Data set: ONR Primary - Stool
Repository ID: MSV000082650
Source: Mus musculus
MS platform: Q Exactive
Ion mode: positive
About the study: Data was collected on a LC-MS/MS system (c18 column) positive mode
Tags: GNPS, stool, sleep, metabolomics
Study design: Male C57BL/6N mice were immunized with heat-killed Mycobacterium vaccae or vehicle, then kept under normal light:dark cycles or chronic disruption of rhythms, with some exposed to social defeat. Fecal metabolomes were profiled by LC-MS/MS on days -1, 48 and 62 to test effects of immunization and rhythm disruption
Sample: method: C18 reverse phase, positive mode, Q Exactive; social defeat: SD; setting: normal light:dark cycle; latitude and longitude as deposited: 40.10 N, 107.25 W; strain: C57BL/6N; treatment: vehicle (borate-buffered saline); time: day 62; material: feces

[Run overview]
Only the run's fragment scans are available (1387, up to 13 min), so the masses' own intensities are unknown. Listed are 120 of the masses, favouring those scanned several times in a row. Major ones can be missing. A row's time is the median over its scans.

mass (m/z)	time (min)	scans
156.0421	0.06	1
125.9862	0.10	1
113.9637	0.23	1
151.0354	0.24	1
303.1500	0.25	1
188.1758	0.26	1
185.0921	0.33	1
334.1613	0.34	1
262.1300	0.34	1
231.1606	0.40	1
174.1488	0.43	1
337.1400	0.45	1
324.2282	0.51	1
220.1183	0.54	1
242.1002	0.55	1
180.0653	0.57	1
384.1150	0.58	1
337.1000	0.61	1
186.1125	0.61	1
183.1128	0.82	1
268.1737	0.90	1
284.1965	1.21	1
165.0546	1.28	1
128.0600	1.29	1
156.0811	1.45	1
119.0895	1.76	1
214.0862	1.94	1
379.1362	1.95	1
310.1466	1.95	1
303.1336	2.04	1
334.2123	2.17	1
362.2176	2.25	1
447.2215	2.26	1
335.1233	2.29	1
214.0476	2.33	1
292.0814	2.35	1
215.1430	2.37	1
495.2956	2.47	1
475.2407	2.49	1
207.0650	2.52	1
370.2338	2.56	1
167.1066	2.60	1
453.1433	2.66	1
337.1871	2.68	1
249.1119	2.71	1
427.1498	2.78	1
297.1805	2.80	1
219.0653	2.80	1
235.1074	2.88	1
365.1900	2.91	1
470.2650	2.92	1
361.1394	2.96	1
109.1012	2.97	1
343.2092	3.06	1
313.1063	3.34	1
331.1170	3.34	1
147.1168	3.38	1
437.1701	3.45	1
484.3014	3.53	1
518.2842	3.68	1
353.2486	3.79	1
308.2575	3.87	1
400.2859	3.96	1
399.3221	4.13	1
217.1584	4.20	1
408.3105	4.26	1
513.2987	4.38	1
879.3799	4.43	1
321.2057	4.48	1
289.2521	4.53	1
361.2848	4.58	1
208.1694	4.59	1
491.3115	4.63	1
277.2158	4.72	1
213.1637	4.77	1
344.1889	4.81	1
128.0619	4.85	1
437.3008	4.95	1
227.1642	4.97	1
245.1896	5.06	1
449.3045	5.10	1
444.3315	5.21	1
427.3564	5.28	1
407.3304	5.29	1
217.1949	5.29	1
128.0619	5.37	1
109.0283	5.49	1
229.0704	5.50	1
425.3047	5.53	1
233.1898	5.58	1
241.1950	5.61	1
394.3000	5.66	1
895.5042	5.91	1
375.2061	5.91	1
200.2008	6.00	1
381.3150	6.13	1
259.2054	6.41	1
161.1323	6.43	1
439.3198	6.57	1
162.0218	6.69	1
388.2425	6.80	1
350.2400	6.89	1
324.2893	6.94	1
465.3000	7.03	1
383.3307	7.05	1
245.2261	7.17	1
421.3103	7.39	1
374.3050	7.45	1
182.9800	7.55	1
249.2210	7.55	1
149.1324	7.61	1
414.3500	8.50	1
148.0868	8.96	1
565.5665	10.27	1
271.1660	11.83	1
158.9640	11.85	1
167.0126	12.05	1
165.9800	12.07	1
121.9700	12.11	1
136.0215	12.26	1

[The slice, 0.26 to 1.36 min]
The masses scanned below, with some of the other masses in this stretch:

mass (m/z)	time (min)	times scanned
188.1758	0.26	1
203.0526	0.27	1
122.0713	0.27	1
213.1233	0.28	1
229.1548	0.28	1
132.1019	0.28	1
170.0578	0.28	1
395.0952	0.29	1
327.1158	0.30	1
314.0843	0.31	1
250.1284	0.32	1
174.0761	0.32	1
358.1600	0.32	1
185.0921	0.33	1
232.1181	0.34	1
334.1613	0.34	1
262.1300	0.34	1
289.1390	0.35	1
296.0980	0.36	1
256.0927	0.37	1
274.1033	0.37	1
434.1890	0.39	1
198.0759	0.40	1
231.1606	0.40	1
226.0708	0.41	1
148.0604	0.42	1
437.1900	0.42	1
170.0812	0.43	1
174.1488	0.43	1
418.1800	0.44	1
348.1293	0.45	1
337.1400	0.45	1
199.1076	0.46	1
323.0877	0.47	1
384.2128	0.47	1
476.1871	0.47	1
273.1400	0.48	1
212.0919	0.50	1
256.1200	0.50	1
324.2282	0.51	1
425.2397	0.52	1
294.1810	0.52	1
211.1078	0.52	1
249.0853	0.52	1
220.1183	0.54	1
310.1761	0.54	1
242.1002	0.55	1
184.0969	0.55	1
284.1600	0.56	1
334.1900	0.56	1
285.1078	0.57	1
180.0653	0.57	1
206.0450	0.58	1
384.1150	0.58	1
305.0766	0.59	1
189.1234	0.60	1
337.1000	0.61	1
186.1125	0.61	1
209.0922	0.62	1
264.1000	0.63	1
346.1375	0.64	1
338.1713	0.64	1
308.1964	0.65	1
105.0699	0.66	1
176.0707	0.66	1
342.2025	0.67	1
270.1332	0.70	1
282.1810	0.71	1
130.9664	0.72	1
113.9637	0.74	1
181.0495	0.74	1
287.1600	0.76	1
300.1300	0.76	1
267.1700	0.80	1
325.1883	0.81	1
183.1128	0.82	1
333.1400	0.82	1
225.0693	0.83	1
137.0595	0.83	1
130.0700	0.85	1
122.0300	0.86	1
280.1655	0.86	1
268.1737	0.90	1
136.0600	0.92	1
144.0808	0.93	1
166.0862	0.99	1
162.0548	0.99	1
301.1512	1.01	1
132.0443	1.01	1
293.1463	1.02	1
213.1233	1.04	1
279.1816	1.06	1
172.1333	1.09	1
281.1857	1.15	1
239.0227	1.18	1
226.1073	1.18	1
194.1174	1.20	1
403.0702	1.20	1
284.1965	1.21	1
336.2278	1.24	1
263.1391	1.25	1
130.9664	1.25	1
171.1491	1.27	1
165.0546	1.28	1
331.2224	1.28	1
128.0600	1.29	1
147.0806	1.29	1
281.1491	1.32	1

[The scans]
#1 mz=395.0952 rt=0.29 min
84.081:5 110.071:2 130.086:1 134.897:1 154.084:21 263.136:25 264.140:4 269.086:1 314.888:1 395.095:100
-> Small ions: 130.086 C6H12NO2+, 110.071 C5H8N3+, 84.081 C5H10N+. Often a marker: 84.081 (lysine or pipecolate immonium); isomers are possible. Formula: undetermined. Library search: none.

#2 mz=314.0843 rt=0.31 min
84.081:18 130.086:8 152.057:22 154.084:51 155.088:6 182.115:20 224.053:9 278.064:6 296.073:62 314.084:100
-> Tentative composition C11H17NNaO8+.
Fragment ions:
- 84.081 C5H10N+
- 130.086 C6H12NO2+ (C5H5NaO6 lost)
- 154.084 C6H13NNaO2+ (C5H4O6 lost)
- 182.115 C8H17NNaO2+ (C3O6 lost)
- 224.053 C8H11NNaO5+ (C3H6O3 lost)
- 296.073 C11H15NNaO7+ (H2O lost)
- 314.084 precursor
Chance of each structure for C11H17NO8 [M+Na]+:
- N-Fructosyl pyroglutamate, O=C(O)C1CCC(=O)N1CC1(O)OC(CO)C(O)C1O: 0.11
- O=C(O)CCCC(NC(CCC(=O)O)C(=O)O)C(=O)O: 0.08
- O=C(O)C1CCC(=O)N1CC1(O)OCC(O)C(O)C1O: 0.04
- none of these: 0.77

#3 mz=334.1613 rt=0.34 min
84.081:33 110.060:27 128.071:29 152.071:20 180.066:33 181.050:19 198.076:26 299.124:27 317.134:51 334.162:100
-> Neutral losses: NH3 to 317.134, H2O + NH3 to 299.124. Small ions: 152.071 C8H10NO2+, 128.071 C6H10NO2+, 110.060 C6H8NO+, 84.081 C5H10N+. Often a marker: 84.081 (lysine or pipecolate immonium); isomers are possible. Formula: undetermined. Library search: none.

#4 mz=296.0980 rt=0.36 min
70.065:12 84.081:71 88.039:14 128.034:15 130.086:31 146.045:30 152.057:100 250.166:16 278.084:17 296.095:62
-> Small ions: 146.045 C5H8NO4+, 130.086 C6H12NO2+, 128.034 C5H6NO3+, 88.039 C3H6NO2+, 84.081 C5H10N+, 70.065 C4H8N+. Often a marker: 84.081 (lysine or pipecolate immonium); isomers are possible. Formula: undetermined. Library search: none.

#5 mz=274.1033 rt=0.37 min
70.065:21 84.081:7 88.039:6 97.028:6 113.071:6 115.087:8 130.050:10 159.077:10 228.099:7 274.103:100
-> C10H16N3O6+; most likely C10H15N3O6 as [M+H]+. No structure assigned.
Fragment ions:
- 70.065 C4H8N+
- 84.081 C5H10N+ (C5H6N2O6 lost)
- 88.039 C3H6NO2+ (C7H10N2O4 lost)
- 97.028 C5H5O2+ (C5H11N3O4 lost)
- 113.071 C5H9N2O+ (C5H7NO5 lost)
- 115.087 C5H11N2O+ (C5H5NO5 lost)
- 130.050 C5H8NO3+ (C5H8N2O3 lost)
- 159.077 C6H11N2O3+ (C4H5NO3 lost)
- 274.103 precursor

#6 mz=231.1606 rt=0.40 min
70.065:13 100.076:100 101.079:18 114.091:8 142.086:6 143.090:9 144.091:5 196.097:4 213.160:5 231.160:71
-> Small ions: 70.065 C4H8N+. Formula: undetermined. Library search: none.

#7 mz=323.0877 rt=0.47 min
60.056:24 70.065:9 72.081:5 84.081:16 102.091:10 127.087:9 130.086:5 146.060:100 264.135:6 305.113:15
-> Small ions: 127.087 C6H11N2O+, 102.091 C5H12NO+, 84.081 C5H10N+, 70.065 C4H8N+. Often a marker: 84.081 (lysine or pipecolate immonium); isomers are possible. Formula: undetermined. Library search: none.

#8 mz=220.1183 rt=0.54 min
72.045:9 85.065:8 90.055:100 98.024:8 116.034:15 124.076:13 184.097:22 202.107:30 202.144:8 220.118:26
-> [M+H]+, C9H17NO5, CC(C)(CO)C(O)C(=O)NCCC(=O)O, pantothenic acid [level 2].
Fragment ions:
- 72.045 C3H6NO+ (C6H12O4 lost)
- 85.065 C5H9O+ (C4H9NO4 lost)
- 90.055 C3H8NO2+ (C6H10O3 lost)
- 98.024 C4H4NO2+
- 116.034 C4H6NO3+ (*C(=O)NCCC(=O)O)
- 124.076 C7H10NO+
- 184.097 C9H14NO3+ (2 H2O lost)
- 202.107 C9H16NO4+ (H2O lost)
- 220.118 precursor

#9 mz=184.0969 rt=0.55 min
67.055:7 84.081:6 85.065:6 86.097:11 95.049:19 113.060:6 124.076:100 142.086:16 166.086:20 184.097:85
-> Comes out with scan 8, and the two masses fit one molecule, C9H17NO5, as [M+H]+ there and [M+H-2H2O]+ here. The ion is then C9H14NO3+.
Fragment ions:
- 67.055 C5H7+ (C4H7NO3 lost)
- 84.081 C5H10N+ (C4H4O3 lost)
- 85.065 C5H9O+ (C4H5NO2 lost)
- 86.097 C5H12N+ (C4H2O3 lost)
- 95.049 C6H7O+ (C3H7NO2 lost)
- 113.060 C6H9O2+ (C3H5NO lost)
- 124.076 C7H10NO+ (C2H4O2 lost)
- 142.086 C7H12NO2+ (C2H2O lost)
- 166.086 C9H12NO2+ (H2O lost)
- 184.097 precursor

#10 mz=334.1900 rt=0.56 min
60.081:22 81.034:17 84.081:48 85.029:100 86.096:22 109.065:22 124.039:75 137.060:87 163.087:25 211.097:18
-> Small ions: 124.039 C6H6NO2+, 109.065 C7H9O+, 86.096 C5H12N+, 85.029 C4H5O2+, 84.081 C5H10N+, 81.034 C5H5O+, 60.081 C3H10N+. Often a marker: 86.096 (leucine or isoleucine immonium), 85.029 (the acylcarnitine marker), 84.081 (lysine or pipecolate immonium); isomers are possible. Formula: undetermined. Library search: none.

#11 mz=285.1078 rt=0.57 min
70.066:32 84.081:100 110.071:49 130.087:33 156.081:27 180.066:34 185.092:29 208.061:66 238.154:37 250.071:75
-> Tentative composition C12H17N2O6+.
Fragment ions:
- 70.066 C4H8N+
- 84.081 C5H10N+
- 130.087 C6H12NO2+ (C6H5NO4 lost)
- 156.081 C11H10N+
- 180.066 C9H10NO3+ (C3H7NO3 lost)
- 185.092 C8H13N2O3+ (C4H4O3 lost)
- 208.061 C10H10NO4+ (C2H7NO2 lost)
- 250.071 C12H12NO5+ (H2O + NH3 lost)

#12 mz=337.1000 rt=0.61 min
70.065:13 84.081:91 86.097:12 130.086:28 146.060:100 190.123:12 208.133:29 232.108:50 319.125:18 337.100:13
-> Small ions: 130.086 C6H12NO2+, 86.097 C5H12N+, 84.081 C5H10N+, 70.065 C4H8N+. Often a marker: 84.081 (lysine or pipecolate immonium); isomers are possible. Formula: undetermined. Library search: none.

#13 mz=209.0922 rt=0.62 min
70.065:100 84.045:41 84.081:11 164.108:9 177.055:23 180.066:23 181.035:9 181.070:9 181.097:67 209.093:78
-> [M+H-H2O]+ of C10H14N2O4; a weak lead is PyroGlu-Pro, O=C1CCC(C(=O)N2CCCC2C(=O)O)N1 or something close to it.
Fragment ions:
- 70.065 C4H8N+ (C6H5NO3 lost)
- 84.045 C4H6NO+ (C6H7NO2 lost)
- 84.081 C5H10N+ (C5H3NO3 lost)
- 180.066 C9H10NO3+ (CH3N lost)
- 181.097 C9H13N2O2+ (CO lost)
- 209.093 precursor
Chance of each structure:
- PyroGlu-Pro, O=C1CCC(C(=O)N2CCCC2C(=O)O)N1 as [M+H-H2O]+: 0.15
- Cyclo(Pro-Glu), O=C(O)CCC1NC(=O)C2CCCN2C1=O as [M+H-H2O]+: 0.08
- 1,7-diazatricyclo[7.3.0.03,7]dodecane-2,6,8-trione, O=C1C2CCC(=O)N2C(=O)C2CCCN12 as [M+H]+: 0.05
- none of these: 0.72

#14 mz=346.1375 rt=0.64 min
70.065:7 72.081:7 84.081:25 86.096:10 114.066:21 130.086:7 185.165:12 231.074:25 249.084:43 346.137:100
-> Tentative composition C15H21N3NaO5+.
Fragment ions:
- 70.065 C4H8N+
- 72.081 C4H10N+
- 84.081 C5H10N+
- 86.096 C5H12N+
- 114.066 C4H8N3O+
- 130.086 C6H12NO2+
- 231.074 C10H12N2NaO3+ (C5H9NO2 lost)
- 249.084 C10H14N2NaO4+ (C5H7NO lost)
- 346.137 precursor

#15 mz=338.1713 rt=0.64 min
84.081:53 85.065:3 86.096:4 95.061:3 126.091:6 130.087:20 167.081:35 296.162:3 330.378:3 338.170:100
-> Tentative composition C16H24N3O5+.
Fragment ions:
- 84.081 C5H10N+
- 85.065 C5H9O+
- 86.096 C5H12N+
- 95.061 C5H7N2+
- 126.091 C7H12NO+
- 130.087 C6H12NO2+
- 167.081 C8H11N2O2+ (C8H13NO3 lost)
- 338.170 precursor

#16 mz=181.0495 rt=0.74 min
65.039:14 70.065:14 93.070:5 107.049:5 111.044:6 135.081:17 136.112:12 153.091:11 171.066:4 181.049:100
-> Neutral losses: C2H2O3 to 107.049. Small ions: 111.044 C6H7O2+, 107.049 C7H7O+, 93.070 C7H9+, 65.039 C5H5+. Formula: undetermined. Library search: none.

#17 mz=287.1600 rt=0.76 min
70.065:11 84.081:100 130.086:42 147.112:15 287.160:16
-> Tentative composition C13H23N2O5+.
Fragment ions:
- 70.065 C4H8N+
- 84.081 C5H10N+
- 130.086 C6H12NO2+ (C7H11NO3 lost)
- 147.112 C6H15N2O2+ (C7H8O3 lost)
- 287.160 precursor

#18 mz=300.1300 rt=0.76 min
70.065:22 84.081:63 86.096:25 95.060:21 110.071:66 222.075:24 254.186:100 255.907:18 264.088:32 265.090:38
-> Small ions: 110.071 C5H8N3+, 95.060 C5H7N2+, 86.096 C5H12N+, 84.081 C5H10N+, 70.065 C4H8N+. Often a marker: 110.071 (histidine immonium), 86.096 (leucine or isoleucine immonium), 84.081 (lysine or pipecolate immonium); isomers are possible. Formula: undetermined. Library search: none.

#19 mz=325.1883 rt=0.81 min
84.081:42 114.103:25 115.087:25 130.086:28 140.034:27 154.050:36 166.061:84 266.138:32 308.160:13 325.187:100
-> Small ions: 154.050 C7H8NO3+, 140.034 C6H6NO3+, 130.086 C6H12NO2+, 115.087 C5H11N2O+, 114.103 C5H12N3+, 84.081 C5H10N+. Often a marker: 84.081 (lysine or pipecolate immonium); isomers are possible. Formula: undetermined. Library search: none.

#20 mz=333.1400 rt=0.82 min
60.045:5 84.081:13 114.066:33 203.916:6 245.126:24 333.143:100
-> Small ions: 114.066 C4H8N3O+, 84.081 C5H10N+, 60.045 C2H6NO+. Often a marker: 84.081 (lysine or pipecolate immonium); isomers are possible. Tentative formulas, best first: C12H21N4O7+ 0.44. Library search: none.

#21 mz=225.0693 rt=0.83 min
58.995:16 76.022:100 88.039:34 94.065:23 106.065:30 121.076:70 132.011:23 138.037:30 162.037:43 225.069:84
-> Tentative formulas, best first: C10H13N2O2S+ 0.73. Top candidate: [M+H]+ of C10H12N2O2S. Under C10H13N2O2S+: peaks explained: 162.037 C9H8NS+, 138.037 C7H8NS+, 132.011 C4H6NO2S+, 121.076 C7H9N2+, 106.065 C7H8N+, 94.065 C6H8N+, 88.039 C3H6NO2+, 76.022 C2H6NS+, 58.995 C2H3S+. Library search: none.

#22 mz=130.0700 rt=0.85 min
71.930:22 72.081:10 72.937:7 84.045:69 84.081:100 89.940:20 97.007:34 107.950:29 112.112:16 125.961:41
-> Small ions: 84.081 C5H10N+, 72.081 C4H10N+. Often a marker: 84.081 (lysine or pipecolate immonium); isomers are possible. Formula: undetermined. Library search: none.

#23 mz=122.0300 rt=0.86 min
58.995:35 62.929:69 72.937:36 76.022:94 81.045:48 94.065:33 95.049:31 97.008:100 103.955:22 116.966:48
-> Formula: undetermined. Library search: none.

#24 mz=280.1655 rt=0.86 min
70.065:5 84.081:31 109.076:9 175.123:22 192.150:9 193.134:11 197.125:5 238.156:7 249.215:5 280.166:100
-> C14H22N3O3+; most likely C14H21N3O3 as [M+H]+. No structure assigned.
Fragment ions:
- 70.065 C4H8N+
- 84.081 C5H10N+ (C9H12N2O3 lost)
- 109.076 C6H9N2+ (C8H13NO3 lost)
- 175.123 C11H15N2+ (C3H7NO3 lost)
- 192.150 C11H18N3+ (C3H4O3 lost)
- 193.134 C11H17N2O+ (C3H5NO2 lost)
- 280.166 precursor

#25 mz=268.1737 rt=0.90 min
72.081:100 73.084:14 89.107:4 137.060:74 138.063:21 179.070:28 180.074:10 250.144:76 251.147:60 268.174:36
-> [M+H]+ of C14H22N2O3; best candidate, uncertain: COc1cc(CCC(=O)NCCCCN)ccc1O. What was isolated is the M+1 isotope of that ion.

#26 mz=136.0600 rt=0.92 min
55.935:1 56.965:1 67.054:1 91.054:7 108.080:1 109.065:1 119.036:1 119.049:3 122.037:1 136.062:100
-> Small ions: 67.054 C5H7+. Formula: undetermined. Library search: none.

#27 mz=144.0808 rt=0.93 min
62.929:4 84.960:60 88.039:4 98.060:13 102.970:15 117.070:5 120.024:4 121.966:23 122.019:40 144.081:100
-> Tentative composition C10H10N+. The call may need more than this one scan. Much of the strong signal is not assigned to this ion.

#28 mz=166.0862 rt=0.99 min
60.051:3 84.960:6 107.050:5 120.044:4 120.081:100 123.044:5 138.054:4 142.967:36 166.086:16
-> [M+H]+ of C9H11NO2; best candidate, uncertain: Phenylalanine, NC(Cc1ccccc1)C(=O)O.
Fragment ions:
- 107.050 C7H7O+ (C2H5NO lost)
- 120.081 C8H10N+ (CH2O2 lost)
- 123.044 C7H7O2+ (C2H5N lost)
- 138.054 C7H8NO2+ (C2H4 lost)
- 166.086 precursor
Chance of each structure for C9H11NO2 [M+H]+:
- Phenylalanine, NC(Cc1ccccc1)C(=O)O: 0.65
- none of these: 0.35

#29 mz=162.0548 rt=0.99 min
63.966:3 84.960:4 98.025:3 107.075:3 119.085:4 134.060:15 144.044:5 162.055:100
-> C9H8NO2+; most likely C9H7NO2 as [M+H]+. No structure assigned.
Fragment ions:
- 134.060 C8H8NO+ (CO lost)
- 144.044 C9H6NO+ (H2O lost)
- 162.055 precursor
Chance of each structure for C9H7NO2 [M+H]+:
- 2H-1,2-benzoxazine-8-carbaldehyde, O=Cc1cccc2c1ONC=C2: 0.17
- 1,7-dihydroquinoline-2,8-dione, O=C1CC=Cc2ccc(=O)[nH]c21: 0.06
- 3,7-dihydroquinoline-4,6-dione, O=C1C=C2C(=O)CC=NC2=CC1: 0.04
- none of these: 0.73

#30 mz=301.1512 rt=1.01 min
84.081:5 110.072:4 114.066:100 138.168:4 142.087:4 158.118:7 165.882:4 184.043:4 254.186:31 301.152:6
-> Small ions: 158.118 C8H16NO2+, 114.066 C4H8N3O+, 84.081 C5H10N+. Formula: undetermined. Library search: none.

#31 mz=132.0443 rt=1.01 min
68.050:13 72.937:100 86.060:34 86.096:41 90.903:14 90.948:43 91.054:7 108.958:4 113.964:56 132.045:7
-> Small ions: 68.050 C4H6N+. Formula: undetermined. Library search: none.

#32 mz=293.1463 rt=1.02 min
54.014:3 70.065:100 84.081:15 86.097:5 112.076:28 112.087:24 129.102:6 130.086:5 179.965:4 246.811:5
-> Small ions: 129.102 C6H13N2O+, 112.087 C5H10N3+, 112.076 C6H10NO+, 86.097 C5H12N+, 84.081 C5H10N+, 70.065 C4H8N+. Often a marker: 70.065 (proline immonium); isomers are possible. Formula: undetermined. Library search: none.

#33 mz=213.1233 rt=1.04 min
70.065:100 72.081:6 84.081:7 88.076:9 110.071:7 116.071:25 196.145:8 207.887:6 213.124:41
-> [M+H]+ of C10H16N2O3; a weak lead is Pro-Pro, O=C(O)C1CCCN1C(=O)C1CCCN1 or something close to it.
Fragment ions:
- 70.065 C4H8N+ (C6H9NO3 lost)
- 72.081 C4H10N+ (C6H7NO3 lost)
- 84.081 C5H10N+ (C5H7NO3 lost)
- 88.076 C4H10NO+ (C6H7NO2 lost)
- 116.071 C5H10NO2+ (C5H7NO lost)
- 213.124 precursor

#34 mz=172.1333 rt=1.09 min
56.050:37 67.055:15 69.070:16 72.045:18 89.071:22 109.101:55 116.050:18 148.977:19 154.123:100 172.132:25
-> [M+H]+ of C9H17NO2; best candidate, uncertain: gabapentin, NCC1(CC(=O)O)CCCCC1.
Fragment ions:
- 56.050 C3H6N+ (C6H12O2 lost)
- 67.055 C5H7+ (C4H11NO2 lost)
- 69.070 C5H9+ (C4H9NO2 lost)
- 72.045 C3H6NO+ (C6H12O lost)
- 109.101 C8H13+ (CH5NO2 lost)
- 154.123 C9H16NO+ (H2O lost)
- 172.132 precursor
Chance of each structure for C9H17NO2 [M+H]+:
- gabapentin, NCC1(CC(=O)O)CCCCC1: 0.67
- none of these: 0.33

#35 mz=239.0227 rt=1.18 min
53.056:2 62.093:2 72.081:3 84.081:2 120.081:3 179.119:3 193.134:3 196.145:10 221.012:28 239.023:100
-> Neutral losses: H2O to 221.012. Formula: undetermined. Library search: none.

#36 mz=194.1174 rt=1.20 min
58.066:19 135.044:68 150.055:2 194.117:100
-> [M]+ of C11H16NO2; best candidate, uncertain: (4-carboxyphenyl)methyl-trimethylazanium, C[N+](C)(C)Cc1ccc(C(=O)O)cc1.
Fragment ions:
- 58.066 C3H8N+ (C8H8O2 lost)
- 135.044 C8H7O2+ (C3H9N lost)
- 194.117 precursor
Chance of each structure for C11H16NO2 [M]+:
- (4-carboxyphenyl)methyl-trimethylazanium, C[N+](C)(C)Cc1ccc(C(=O)O)cc1: 0.57
- (3-carboxyphenyl)methyl-trimethylazanium, C[N+](C)(C)Cc1cccc(C(=O)O)c1: 0.06
- none of these: 0.37

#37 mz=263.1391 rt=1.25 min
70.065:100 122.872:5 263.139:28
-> C14H19N2O3+; most likely C14H18N2O3 as [M+H]+. No structure assigned. A better scan would help confirm this.
Fragment ions:
- 70.065 C4H8N+ (C10H11NO3 lost)
- 263.139 precursor

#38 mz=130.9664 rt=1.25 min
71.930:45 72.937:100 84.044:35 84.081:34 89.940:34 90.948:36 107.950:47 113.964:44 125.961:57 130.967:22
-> Likely iron adduct ion: FeC2H5NO2+.

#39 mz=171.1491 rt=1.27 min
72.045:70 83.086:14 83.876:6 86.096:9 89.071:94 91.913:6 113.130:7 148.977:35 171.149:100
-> C9H19N2O+; most likely C9H18N2O as [M+H]+. No structure assigned.
Fragment ions:
- 72.045 C3H6NO+ (C6H13N lost)
- 83.086 C6H11+ (C3H8N2O lost)
- 86.096 C5H12N+ (C4H7NO lost)
- 89.071 C3H9N2O+ (C6H10 lost)
- 171.149 precursor
Chance of each structure for C9H18N2O [M+H]+:
- 3-Cyclohexyl-1,1-dimethylurea, CN(C)C(=O)NC1CCCCC1: 0.27
- none of these: 0.73

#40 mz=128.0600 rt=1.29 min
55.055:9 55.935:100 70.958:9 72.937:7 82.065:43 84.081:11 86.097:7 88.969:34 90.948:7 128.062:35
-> Small ions: 82.065 C5H8N+, 55.055 C4H7+. Formula: undetermined. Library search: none.

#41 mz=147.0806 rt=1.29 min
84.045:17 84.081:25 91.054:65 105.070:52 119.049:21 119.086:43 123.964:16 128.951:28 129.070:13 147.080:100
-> Neutral losses: H2O to 129.070, CO to 119.086, C2H4 to 119.049, C2H2O to 105.070. Small ions: 129.070 C10H9+, 119.086 C9H11+, 105.070 C8H9+, 91.054 C7H7+, 84.081 C5H10N+. Often a marker: 91.054 (benzyl or tropylium), 84.081 (lysine or pipecolate immonium); isomers are possible. Formula: undetermined. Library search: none.

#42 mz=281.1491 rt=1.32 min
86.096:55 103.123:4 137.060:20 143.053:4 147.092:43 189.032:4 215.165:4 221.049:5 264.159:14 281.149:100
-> C14H21N2O4+; most likely C14H20N2O4 as [M+H]+. No structure assigned. A better scan would help confirm this.
Fragment ions:
- 86.096 C5H12N+ (C9H9NO4 lost)
- 103.123 C5H15N2+ (C9H6O4 lost)
- 137.060 C8H9O2+ (C6H12N2O2 lost)
- 147.092 C9H11N2+ (C5H10O4 lost)
- 281.149 precursor

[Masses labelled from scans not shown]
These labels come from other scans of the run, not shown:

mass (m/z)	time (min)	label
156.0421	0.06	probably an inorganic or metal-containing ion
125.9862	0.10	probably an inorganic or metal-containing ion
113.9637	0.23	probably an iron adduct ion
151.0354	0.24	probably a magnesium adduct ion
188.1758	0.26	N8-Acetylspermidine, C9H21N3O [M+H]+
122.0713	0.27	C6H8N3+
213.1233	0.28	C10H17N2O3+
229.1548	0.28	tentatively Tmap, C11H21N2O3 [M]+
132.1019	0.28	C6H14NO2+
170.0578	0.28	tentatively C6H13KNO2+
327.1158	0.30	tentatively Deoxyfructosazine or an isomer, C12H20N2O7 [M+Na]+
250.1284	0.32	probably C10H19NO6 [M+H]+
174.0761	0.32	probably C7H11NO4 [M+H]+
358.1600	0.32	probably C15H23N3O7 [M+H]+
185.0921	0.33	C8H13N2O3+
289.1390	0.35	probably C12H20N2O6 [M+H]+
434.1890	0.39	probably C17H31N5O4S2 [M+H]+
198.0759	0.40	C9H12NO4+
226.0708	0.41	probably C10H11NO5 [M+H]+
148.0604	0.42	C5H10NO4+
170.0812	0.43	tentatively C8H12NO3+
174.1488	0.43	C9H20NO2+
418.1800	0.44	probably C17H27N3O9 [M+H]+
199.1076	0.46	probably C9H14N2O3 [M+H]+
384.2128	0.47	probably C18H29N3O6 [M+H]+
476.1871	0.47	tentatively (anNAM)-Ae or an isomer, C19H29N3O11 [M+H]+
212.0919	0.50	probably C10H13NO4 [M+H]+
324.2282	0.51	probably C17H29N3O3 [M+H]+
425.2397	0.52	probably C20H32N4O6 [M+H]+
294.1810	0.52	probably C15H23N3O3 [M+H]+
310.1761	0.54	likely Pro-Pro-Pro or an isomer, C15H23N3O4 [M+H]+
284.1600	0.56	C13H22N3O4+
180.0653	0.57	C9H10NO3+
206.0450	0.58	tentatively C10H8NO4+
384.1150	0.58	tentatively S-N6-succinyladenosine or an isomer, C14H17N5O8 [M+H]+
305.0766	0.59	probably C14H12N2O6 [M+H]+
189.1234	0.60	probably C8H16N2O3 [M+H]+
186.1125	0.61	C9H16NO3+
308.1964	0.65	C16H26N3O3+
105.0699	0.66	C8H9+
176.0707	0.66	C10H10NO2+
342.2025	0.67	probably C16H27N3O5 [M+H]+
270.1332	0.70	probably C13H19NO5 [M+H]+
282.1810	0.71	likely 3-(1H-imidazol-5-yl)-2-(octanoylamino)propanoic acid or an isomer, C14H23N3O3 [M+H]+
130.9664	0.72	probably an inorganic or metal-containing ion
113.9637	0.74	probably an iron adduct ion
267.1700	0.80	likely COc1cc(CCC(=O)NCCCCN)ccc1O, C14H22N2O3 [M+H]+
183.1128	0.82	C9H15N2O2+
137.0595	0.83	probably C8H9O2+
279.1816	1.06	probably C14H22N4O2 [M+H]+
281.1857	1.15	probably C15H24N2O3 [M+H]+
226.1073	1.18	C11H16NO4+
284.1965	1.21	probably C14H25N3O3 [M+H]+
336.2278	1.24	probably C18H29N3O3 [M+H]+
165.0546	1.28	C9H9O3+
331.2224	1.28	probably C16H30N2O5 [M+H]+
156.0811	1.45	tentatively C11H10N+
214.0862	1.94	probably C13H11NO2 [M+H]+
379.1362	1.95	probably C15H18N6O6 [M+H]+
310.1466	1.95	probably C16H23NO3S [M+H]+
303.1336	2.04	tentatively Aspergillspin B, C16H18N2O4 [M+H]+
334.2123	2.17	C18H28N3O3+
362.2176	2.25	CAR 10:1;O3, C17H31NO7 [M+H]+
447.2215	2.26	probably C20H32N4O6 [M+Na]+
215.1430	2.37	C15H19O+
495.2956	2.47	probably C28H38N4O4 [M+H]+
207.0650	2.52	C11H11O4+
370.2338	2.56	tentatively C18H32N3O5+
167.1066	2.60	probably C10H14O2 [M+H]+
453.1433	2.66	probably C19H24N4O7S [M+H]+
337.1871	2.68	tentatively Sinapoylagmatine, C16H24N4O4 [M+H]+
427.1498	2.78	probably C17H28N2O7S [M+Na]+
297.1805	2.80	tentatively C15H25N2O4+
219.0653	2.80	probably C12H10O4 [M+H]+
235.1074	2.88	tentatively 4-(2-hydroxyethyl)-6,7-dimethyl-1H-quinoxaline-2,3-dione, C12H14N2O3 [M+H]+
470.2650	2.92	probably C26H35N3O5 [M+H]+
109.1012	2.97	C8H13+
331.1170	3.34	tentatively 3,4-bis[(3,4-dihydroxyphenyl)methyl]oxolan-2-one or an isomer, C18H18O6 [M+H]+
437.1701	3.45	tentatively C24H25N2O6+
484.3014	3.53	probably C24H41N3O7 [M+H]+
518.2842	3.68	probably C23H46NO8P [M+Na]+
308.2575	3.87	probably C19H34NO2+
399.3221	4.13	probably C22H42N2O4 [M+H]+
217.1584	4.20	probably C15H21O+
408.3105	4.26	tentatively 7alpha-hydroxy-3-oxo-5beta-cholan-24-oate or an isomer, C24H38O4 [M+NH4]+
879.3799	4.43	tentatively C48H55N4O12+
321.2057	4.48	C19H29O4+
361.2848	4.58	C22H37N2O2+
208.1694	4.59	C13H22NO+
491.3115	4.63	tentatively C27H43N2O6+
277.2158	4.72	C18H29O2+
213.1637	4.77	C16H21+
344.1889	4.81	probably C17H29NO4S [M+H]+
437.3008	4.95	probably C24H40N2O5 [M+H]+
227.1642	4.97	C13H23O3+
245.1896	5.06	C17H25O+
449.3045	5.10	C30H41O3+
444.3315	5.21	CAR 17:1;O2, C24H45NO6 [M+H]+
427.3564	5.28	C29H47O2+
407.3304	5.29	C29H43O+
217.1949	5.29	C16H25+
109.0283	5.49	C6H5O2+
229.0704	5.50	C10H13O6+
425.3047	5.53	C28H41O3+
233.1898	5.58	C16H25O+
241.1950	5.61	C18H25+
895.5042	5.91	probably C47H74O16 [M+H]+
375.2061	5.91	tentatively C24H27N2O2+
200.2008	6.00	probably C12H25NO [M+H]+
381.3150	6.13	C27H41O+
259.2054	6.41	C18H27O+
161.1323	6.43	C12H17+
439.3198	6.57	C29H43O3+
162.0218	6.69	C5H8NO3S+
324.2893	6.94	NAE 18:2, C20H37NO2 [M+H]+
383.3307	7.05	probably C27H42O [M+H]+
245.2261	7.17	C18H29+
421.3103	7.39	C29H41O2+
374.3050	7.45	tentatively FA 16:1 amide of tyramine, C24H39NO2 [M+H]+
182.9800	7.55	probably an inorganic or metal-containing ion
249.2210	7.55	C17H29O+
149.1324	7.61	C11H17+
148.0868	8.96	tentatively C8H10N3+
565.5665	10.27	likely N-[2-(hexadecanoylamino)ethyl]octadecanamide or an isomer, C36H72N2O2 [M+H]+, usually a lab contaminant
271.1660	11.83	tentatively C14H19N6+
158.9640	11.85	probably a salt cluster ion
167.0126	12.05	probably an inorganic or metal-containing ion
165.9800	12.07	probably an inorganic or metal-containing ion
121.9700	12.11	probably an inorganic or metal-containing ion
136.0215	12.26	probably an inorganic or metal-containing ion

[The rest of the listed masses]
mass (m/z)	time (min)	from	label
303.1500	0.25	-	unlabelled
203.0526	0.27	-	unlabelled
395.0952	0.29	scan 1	unlabelled
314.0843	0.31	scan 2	tentatively C11H17NNaO8+
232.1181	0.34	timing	probably [M+H-H2O]+ of the molecule that gives 250.1284 (C10H19NO6)
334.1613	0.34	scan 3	unlabelled
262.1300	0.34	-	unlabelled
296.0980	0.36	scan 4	unlabelled
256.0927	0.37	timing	probably [M+H-H2O]+ of the molecule that gives 274.1033 (C10H15N3O6)
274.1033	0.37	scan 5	probably C10H15N3O6 [M+H]+
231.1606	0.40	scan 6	unlabelled
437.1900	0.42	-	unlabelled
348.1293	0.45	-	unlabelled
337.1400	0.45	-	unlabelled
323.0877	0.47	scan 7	unlabelled
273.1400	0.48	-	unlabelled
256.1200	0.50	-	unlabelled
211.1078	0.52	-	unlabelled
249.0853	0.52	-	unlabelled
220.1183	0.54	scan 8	putatively pantothenic acid, C9H17NO5 [M+H]+
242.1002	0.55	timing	probably [M+Na]+ of the molecule that gives 220.1183 (putatively pantothenic acid)
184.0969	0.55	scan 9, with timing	probably [M+H-2H2O]+ of the molecule that gives 220.1183 (putatively pantothenic acid)
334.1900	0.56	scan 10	unlabelled
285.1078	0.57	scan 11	tentatively C12H17N2O6+
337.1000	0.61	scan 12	unlabelled
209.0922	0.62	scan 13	tentatively PyroGlu-Pro or an isomer, C10H14N2O4 [M+H-H2O]+
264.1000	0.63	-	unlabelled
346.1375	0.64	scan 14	tentatively C15H21N3NaO5+
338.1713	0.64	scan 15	tentatively C16H24N3O5+
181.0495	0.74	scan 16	unlabelled
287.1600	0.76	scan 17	tentatively C13H23N2O5+
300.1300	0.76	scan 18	unlabelled
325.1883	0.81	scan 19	unlabelled
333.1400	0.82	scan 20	unlabelled
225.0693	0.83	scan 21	unlabelled
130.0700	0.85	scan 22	unlabelled
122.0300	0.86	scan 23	unlabelled
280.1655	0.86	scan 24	probably C14H21N3O3 [M+H]+
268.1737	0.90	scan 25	perhaps an isotope peak of C14H23N2O3+
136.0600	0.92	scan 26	unlabelled
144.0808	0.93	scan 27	tentatively C10H10N+ (the spectrum may be mixed)
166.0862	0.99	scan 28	tentatively Phenylalanine, C9H11NO2 [M+H]+
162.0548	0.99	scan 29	probably C9H7NO2 [M+H]+
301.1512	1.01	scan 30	unlabelled
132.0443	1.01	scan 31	unlabelled
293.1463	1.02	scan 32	unlabelled
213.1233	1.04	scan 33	tentatively Pro-Pro or an isomer, C10H16N2O3 [M+H]+
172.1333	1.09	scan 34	tentatively gabapentin, C9H17NO2 [M+H]+
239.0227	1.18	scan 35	unlabelled
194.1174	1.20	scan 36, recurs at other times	tentatively (4-carboxyphenyl)methyl-trimethylazanium, C11H16NO2 [M]+, usually a lab contaminant (perhaps background, or a peak's tail)
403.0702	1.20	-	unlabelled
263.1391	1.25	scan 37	probably C14H18N2O3 [M+H]+
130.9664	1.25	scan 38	probably an iron adduct ion
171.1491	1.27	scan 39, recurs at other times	probably C9H18N2O [M+H]+ (perhaps background, or a peak's tail)
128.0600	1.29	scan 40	unlabelled
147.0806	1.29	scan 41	unlabelled
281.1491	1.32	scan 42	probably C14H20N2O4 [M+H]+
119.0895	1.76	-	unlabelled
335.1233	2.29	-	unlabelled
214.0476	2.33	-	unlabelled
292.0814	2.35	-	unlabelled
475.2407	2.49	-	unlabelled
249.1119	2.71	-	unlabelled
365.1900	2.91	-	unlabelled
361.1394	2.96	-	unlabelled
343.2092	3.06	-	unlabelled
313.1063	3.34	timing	probably [M+H-H2O]+ of the molecule that gives 331.1170 (C18H18O6)
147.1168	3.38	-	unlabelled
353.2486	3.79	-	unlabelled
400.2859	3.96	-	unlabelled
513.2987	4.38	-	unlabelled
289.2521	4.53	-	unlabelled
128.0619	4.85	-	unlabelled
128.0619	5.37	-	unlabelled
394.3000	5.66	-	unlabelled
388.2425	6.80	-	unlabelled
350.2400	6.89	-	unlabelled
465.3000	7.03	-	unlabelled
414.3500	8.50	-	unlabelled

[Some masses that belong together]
- At 0.32 min, 2 masses probably come from one molecule, C10H19NO6: 250.1284 [M+H]+ and 232.1181 [M+H-H2O]+.
- At 0.37 min, 2 masses probably come from one molecule, C10H15N3O6: 274.1033 [M+H]+ and 256.0927 [M+H-H2O]+.
- At 0.54 min, 3 masses probably come from one molecule, putatively pantothenic acid (C9H17NO5): 220.1183 [M+H]+, 242.1002 [M+Na]+ and 184.0969 [M+H-2H2O]+.
- At 3.34 min, 2 masses probably come from one molecule, tentatively 3,4-bis[(3,4-dihydroxyphenyl)methyl]oxolan-2-one or an isomer (C18H18O6): 331.1170 [M+H]+ and 313.1063 [M+H-H2O]+.